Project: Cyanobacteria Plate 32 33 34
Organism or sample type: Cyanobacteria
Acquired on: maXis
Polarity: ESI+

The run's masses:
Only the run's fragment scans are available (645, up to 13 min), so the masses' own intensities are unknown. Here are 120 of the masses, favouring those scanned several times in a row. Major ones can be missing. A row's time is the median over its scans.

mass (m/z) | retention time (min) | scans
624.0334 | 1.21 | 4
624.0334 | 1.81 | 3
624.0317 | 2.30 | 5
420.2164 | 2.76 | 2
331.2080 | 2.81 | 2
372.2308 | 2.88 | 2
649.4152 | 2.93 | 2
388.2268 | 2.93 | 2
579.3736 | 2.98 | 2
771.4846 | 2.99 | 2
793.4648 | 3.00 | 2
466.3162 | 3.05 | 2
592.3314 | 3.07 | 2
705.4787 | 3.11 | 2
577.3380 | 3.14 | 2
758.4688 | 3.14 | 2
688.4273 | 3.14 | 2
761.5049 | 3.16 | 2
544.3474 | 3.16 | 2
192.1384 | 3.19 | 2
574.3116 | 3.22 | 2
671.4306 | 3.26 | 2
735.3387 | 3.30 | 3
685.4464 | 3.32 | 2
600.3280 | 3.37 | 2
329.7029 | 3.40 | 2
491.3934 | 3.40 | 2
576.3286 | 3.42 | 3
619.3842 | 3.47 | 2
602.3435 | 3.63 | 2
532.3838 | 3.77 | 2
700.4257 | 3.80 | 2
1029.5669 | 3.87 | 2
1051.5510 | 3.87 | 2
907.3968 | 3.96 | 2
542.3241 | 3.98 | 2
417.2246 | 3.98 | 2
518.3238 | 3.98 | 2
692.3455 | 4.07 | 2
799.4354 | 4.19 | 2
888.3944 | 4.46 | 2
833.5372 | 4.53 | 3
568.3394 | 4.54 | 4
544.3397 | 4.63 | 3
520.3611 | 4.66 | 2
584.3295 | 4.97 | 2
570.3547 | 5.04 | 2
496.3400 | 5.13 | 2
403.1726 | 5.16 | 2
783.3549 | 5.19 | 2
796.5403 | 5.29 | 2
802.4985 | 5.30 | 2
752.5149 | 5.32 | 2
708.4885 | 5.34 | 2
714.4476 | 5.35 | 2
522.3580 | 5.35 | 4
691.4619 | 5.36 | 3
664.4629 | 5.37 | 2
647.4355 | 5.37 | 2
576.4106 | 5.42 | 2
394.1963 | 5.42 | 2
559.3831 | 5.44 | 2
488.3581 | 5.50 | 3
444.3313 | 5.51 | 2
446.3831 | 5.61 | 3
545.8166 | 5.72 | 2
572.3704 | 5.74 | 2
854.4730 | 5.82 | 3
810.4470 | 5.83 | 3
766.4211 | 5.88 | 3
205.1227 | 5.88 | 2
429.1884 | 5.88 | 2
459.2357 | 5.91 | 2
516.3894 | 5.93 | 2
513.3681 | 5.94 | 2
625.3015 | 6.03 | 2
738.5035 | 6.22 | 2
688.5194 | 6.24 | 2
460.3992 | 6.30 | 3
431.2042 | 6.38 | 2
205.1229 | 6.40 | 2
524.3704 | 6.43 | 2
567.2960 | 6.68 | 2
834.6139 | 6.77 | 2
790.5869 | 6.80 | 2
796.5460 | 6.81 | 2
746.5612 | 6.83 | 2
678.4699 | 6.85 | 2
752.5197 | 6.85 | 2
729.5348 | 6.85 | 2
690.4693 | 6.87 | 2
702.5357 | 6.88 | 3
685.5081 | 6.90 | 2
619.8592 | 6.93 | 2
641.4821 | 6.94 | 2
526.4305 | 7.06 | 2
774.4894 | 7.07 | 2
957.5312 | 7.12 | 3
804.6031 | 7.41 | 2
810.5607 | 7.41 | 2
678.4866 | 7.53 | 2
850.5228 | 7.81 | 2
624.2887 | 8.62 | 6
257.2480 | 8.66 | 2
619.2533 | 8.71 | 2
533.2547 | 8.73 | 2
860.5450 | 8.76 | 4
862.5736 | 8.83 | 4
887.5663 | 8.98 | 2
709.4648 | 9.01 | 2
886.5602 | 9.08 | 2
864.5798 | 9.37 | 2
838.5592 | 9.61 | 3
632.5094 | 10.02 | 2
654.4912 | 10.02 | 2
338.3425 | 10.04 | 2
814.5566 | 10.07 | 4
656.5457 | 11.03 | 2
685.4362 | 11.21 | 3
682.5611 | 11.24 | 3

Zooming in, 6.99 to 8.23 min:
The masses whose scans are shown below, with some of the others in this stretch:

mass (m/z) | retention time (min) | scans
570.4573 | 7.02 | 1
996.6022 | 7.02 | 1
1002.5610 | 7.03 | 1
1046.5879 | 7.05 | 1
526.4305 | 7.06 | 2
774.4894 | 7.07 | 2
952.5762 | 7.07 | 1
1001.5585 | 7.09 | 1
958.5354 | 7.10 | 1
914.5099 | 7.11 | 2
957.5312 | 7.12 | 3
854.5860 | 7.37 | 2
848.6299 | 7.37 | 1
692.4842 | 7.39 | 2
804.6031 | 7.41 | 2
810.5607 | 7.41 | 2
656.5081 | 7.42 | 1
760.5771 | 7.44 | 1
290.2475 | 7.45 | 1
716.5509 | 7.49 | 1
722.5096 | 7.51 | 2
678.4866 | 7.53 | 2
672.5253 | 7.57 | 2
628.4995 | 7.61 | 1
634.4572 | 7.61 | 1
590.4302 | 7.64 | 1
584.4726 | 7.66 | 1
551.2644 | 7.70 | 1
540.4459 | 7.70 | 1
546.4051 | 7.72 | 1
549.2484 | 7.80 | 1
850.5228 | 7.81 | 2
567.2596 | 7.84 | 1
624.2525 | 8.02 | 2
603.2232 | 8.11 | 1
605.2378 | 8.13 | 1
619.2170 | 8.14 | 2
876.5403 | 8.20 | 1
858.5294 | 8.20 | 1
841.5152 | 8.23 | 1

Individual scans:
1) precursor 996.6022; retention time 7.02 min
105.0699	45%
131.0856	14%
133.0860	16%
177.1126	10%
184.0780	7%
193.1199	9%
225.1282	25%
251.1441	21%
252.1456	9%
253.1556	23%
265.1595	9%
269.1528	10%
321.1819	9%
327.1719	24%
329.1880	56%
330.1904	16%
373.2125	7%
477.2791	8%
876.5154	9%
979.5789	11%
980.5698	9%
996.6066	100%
Losses from the precursor: NH3 to 979.5789. Low-mass fragments fit 131.0856 C10H11+, 105.0699 C8H9+. No confident formula. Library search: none.

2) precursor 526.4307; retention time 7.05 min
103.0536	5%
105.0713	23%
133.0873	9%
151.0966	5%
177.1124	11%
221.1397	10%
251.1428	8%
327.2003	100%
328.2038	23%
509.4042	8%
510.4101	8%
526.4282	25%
Likely formula C27H56O8 ([M+NH4]+, ion C27H60NO8+). Confidence 0.76.
Structure candidates for C27H56O8 [M+NH4]+, most likely first: CCCCCCCCCCCC(C)OCCOCCOCCOCCOCCOCCOCCO (in silico): 0.07; CCCCC(CCCC)(CCCC)OCCOCCOCCOCCOCCOCCOCCO: 0.03; CCCCCCC(CCCCCC)OCCOCCOCCOCCOCCOCCOCCO (in silico): 0.03; CCCCCCCCCCC(CC)OCCOCCOCCOCCOCCOCCOCCO (in silico): 0.03; not listed: 0.84
Assigned peaks: 103.0536: C8H7+; 151.0966: C6H15O4+; 327.2003: C14H31O8+ (loss of C13H29N); 509.4042: C27H57O8+ (loss of NH3); 526.4282: C27H60NO8+ precursor

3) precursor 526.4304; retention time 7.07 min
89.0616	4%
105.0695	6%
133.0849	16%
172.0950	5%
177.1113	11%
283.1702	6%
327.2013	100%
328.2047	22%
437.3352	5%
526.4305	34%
Likely formula C27H56O8 ([M+NH4]+, ion C27H60NO8+). Confidence 0.75.
Structure candidates for C27H56O8 [M+NH4]+, most likely first: CCCCCCCCCCCC(C)OCCOCCOCCOCCOCCOCCOCCO (in silico): 0.07; CCCCC(CCCC)(CCCC)OCCOCCOCCOCCOCCOCCOCCO: 0.03; CCCCCCC(CCCCCC)OCCOCCOCCOCCOCCOCCOCCO (in silico): 0.03; CCCCCCCCCCC(CC)OCCOCCOCCOCCOCCOCCOCCO (in silico): 0.03; not listed: 0.84
Assigned peaks: 105.0695: C8H9+; 327.2013: C14H31O8+ (loss of C13H29N); 526.4305: C27H60NO8+ precursor

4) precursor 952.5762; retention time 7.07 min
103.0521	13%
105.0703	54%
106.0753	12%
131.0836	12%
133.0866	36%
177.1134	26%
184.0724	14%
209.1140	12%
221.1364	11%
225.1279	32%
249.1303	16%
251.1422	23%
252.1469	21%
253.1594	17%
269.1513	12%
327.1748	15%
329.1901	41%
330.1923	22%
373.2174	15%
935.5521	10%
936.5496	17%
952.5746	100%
Losses from the precursor: NH3 to 935.5521. Low-mass fragments fit 105.0703 C8H9+. No confident formula. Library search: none.

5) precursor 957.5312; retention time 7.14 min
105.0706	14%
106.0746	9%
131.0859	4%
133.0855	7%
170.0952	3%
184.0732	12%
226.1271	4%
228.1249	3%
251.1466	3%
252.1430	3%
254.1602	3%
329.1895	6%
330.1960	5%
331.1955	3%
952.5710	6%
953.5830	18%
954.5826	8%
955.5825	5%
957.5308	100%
Low-mass fragments fit 131.0859 C10H11+, 105.0706 C8H9+. No confident formula. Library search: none.

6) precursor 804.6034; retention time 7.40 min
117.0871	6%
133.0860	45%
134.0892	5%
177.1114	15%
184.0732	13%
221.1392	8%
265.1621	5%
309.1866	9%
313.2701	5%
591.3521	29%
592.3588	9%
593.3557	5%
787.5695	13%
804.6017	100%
Tentative composition C40H86NO14+. Confidence 0.78.
Assigned peaks: 133.0860: C6H13O3+; 221.1392: C10H21O5+; 309.1866: C21H25O2+; 592.3588: C25H54NO14+; 804.6017: C40H86NO14+ precursor

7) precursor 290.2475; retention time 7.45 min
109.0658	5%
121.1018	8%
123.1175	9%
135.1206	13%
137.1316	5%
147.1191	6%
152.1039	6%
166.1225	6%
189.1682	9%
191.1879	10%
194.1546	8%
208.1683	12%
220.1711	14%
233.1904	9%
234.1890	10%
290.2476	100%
Likely formula C19H31NO ([M+H]+, ion C19H32NO+).

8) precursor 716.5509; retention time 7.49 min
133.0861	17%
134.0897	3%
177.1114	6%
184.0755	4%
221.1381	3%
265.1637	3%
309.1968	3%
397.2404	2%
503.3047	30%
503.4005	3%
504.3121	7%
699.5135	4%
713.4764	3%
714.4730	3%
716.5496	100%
Tentative composition C36H78NO12+. Confidence 0.55.
Structure candidates for C36H74O12 [M+NH4]+, most likely first: CCCCCCCCCCCCCCOCCOCCOCCOCCOCCOCCOCCOCCOCCOCCOCCO: 0.24; not listed: 0.76
Assigned peaks: 133.0861: C6H13O3+; 184.0755: C12H10NO+; 221.1381: C10H21O5+; 265.1637: C12H25O6+; 503.3047: C22H47O12+; 716.5496: C36H78NO12+ precursor

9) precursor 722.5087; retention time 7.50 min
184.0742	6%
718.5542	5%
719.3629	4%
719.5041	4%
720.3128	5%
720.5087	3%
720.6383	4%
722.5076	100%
Precursor ion composition C41H73NO7P+; no structure assigned.
Assigned peaks: 184.0742: C5H15NO4P+; 722.5076: C41H73NO7P+ precursor

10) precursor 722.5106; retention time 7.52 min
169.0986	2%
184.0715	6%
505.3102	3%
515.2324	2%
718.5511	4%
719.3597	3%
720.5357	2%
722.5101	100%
Tentative composition C41H73NO7P+.

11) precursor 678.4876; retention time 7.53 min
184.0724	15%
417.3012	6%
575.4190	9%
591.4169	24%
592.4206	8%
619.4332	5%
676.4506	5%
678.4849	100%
Tentative composition C37H70NNaO6P+. This scan alone may not settle the call. Confidence 0.66.
Assigned peaks: 575.4190: C33H61NaO4P+ (loss of C4H9NO2); 619.4332: C34H63NNaO5P+•; 678.4849: C37H70NNaO6P+ precursor

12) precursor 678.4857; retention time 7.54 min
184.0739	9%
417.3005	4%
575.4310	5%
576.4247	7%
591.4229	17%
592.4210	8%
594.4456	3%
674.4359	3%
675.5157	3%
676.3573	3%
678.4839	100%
Tentative composition C37H70NNaO6P+. This scan alone may not settle the call. Confidence 0.70.
Assigned peaks: 591.4229: C35H60O5P+; 678.4839: C37H70NNaO6P+ precursor

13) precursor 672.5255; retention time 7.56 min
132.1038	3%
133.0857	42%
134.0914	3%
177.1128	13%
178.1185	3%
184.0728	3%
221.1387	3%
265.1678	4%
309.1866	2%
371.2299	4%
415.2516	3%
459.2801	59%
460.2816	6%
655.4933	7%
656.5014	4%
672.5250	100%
Tentative composition C34H74NO11+. Confidence 0.53.
Assigned peaks: 133.0857: C6H13O3+; 177.1128: C8H17O4+; 221.1387: C10H21O5+; 309.1866: C21H25O2+; 371.2299: C16H35O9+; 459.2801: C20H43O11+; 672.5250: C34H74NO11+ precursor

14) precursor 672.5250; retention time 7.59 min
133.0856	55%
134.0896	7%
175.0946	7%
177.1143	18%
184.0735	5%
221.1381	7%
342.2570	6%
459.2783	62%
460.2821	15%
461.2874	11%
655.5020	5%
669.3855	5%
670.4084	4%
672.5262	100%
Tentative composition C34H74NO11+. Confidence 0.53.
Assigned peaks: 133.0856: C6H13O3+; 177.1143: C11H15NO+•; 221.1381: C10H21O5+; 459.2783: C20H43O11+; 655.5020: C34H71O11+ (loss of NH3); 672.5262: C34H74NO11+ precursor

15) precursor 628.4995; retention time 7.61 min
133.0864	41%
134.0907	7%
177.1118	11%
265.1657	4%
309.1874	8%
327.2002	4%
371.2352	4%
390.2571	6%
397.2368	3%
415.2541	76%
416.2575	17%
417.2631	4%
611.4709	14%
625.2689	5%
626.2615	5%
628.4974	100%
Likely formula C32H66O10 ([M+NH4]+, ion C32H70NO10+). Confidence 0.89.
Structure candidates for C32H66O10 [M+NH4]+, most likely first: CCCCCCCCCCCCCCOCCOCCOCCOCCOCCOCCOCCOCCOCCO: 0.39; CCCCCCCCCCCCC(C)OCCOCCOCCOCCOCCOCCOCCOCCOCCO (in silico): 0.04; not listed: 0.57
Assigned peaks: 133.0864: C6H13O3+; 177.1118: C8H17O4+; 265.1657: C12H25O6+; 327.2002: C14H31O8+; 415.2541: C18H39O10+; 611.4709: C32H67O10+ (loss of NH3); 628.4974: C32H70NO10+ precursor

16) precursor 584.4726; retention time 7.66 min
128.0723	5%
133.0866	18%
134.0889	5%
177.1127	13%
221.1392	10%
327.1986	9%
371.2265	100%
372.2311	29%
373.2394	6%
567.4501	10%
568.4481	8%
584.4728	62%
Likely formula C30H62O9 ([M+NH4]+, ion C30H66NO9+). This scan alone may not settle the call. Confidence 0.76.
Structure candidates for C30H62O9 [M+NH4]+, most likely first: CCCCCCCCCCCCCCOCCOCCOCCOCCOCCOCCOCCOCCO: 0.31; CCCCCCCCCCCCC(C)OCCOCCOCCOCCOCCOCCOCCOCCO (in silico): 0.03; not listed: 0.66
Assigned peaks: 133.0866: C6H13O3+; 177.1127: C8H17O4+; 221.1392: C10H21O5+; 371.2265: C16H35O9+; 567.4501: C30H63O9+ (loss of NH3); 584.4728: C30H66NO9+ precursor

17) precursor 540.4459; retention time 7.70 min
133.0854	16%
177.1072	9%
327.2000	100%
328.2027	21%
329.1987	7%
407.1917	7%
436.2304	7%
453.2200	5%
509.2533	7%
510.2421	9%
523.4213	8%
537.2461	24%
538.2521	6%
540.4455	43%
Tentative composition C28H62NO8+. This scan alone may not settle the call.

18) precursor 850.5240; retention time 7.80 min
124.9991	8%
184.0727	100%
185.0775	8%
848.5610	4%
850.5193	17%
Tentative composition C46H77NO11P+. Confidence 0.82.
Assigned peaks: 184.0727: C5H15NO4P+; 850.5193: C46H77NO11P+ precursor

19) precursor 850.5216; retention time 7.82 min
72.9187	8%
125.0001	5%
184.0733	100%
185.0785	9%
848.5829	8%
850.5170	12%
Tentative composition C46H77NO11P+. Confidence 0.82.
Assigned peaks: 125.0001: C2H6O4P+; 184.0733: C5H15NO4P+; 850.5170: C46H77NO11P+ precursor

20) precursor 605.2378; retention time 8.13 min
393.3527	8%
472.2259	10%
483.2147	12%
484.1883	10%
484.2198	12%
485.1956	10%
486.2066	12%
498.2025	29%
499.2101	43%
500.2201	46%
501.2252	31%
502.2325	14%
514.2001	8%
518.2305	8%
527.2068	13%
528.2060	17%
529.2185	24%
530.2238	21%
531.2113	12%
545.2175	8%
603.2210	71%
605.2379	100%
Likely formula C35H32N4O6 ([M+H]+, ion C35H33N4O6+). Confidence 0.76. Class: Tetrapyrroles and derivatives. This scan alone may not settle the call.
Assigned peaks: 483.2147: C29H29N3O4+•; 484.1883: C28H26N3O5+ (loss of C7H7NO); 498.2025: C29H28N3O5+ (loss of C6H5NO); 499.2101: C31H31O6+ (loss of C4H2N4); 528.2060: C34H28N2O4+•; 530.2238: C34H30N2O4+•; 545.2175: C33H29N4O4+ (loss of C2H4O2); 605.2379: C35H33N4O6+ precursor

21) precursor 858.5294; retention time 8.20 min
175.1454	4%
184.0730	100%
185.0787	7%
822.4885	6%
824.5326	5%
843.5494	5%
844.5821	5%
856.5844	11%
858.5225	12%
Tentative composition C48H77NO10P+. The call may need more than this one scan. Confidence 0.50.
Assigned peaks: 184.0730: C5H15NO4P+; 858.5225: C48H77NO10P+ precursor

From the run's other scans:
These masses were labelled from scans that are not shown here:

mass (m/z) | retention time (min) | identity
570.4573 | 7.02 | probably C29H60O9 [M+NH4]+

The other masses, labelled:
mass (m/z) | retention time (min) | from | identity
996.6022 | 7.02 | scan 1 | unknown
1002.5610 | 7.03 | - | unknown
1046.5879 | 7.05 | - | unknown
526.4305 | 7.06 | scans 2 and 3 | probably C27H56O8 [M+NH4]+
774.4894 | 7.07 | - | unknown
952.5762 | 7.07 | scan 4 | unknown
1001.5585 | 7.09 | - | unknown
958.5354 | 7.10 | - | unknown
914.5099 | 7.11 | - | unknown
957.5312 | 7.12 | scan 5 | unknown
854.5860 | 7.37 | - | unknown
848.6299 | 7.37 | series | probably an ethoxylated polymer, one of a series 44.026 Da apart in neutral mass
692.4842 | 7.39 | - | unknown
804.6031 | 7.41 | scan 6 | tentatively C40H86NO14+, in a PEG-type series, so probably a contaminant
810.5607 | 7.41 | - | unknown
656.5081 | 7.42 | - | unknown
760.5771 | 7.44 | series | probably an ethoxylated polymer, one of a series 44.026 Da apart in neutral mass
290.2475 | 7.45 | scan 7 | probably C19H31NO [M+H]+
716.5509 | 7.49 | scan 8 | tentatively C36H78NO12+, in a PEG-type series, so probably a contaminant
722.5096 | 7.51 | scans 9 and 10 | C41H73NO7P+, in a PEG-type series, so probably a contaminant
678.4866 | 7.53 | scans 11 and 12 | tentatively C37H70NNaO6P+, in a PEG-type series, so probably a contaminant
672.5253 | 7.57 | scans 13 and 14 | tentatively C34H74NO11+, in a PEG-type series, so probably a contaminant
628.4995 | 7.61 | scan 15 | probably C32H66O10 [M+NH4]+, in a PEG-type series, so probably a contaminant
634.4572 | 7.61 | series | probably an ethoxylated polymer, one of a series 44.026 Da apart in neutral mass
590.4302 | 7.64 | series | probably an ethoxylated polymer, one of a series 44.026 Da apart in neutral mass
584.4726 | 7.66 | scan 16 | probably C30H62O9 [M+NH4]+, in a PEG-type series, so probably a contaminant
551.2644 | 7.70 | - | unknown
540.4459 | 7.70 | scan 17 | tentatively C28H62NO8+, in a PEG-type series, so probably a contaminant
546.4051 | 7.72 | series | probably an ethoxylated polymer, one of a series 44.026 Da apart in neutral mass
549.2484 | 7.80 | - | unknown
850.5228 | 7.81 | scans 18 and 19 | tentatively C46H77NO11P+
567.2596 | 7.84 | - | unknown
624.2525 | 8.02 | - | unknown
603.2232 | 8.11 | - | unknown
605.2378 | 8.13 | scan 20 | probably C35H32N4O6 [M+H]+
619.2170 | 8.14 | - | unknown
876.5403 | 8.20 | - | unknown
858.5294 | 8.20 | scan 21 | tentatively C48H77NO10P+
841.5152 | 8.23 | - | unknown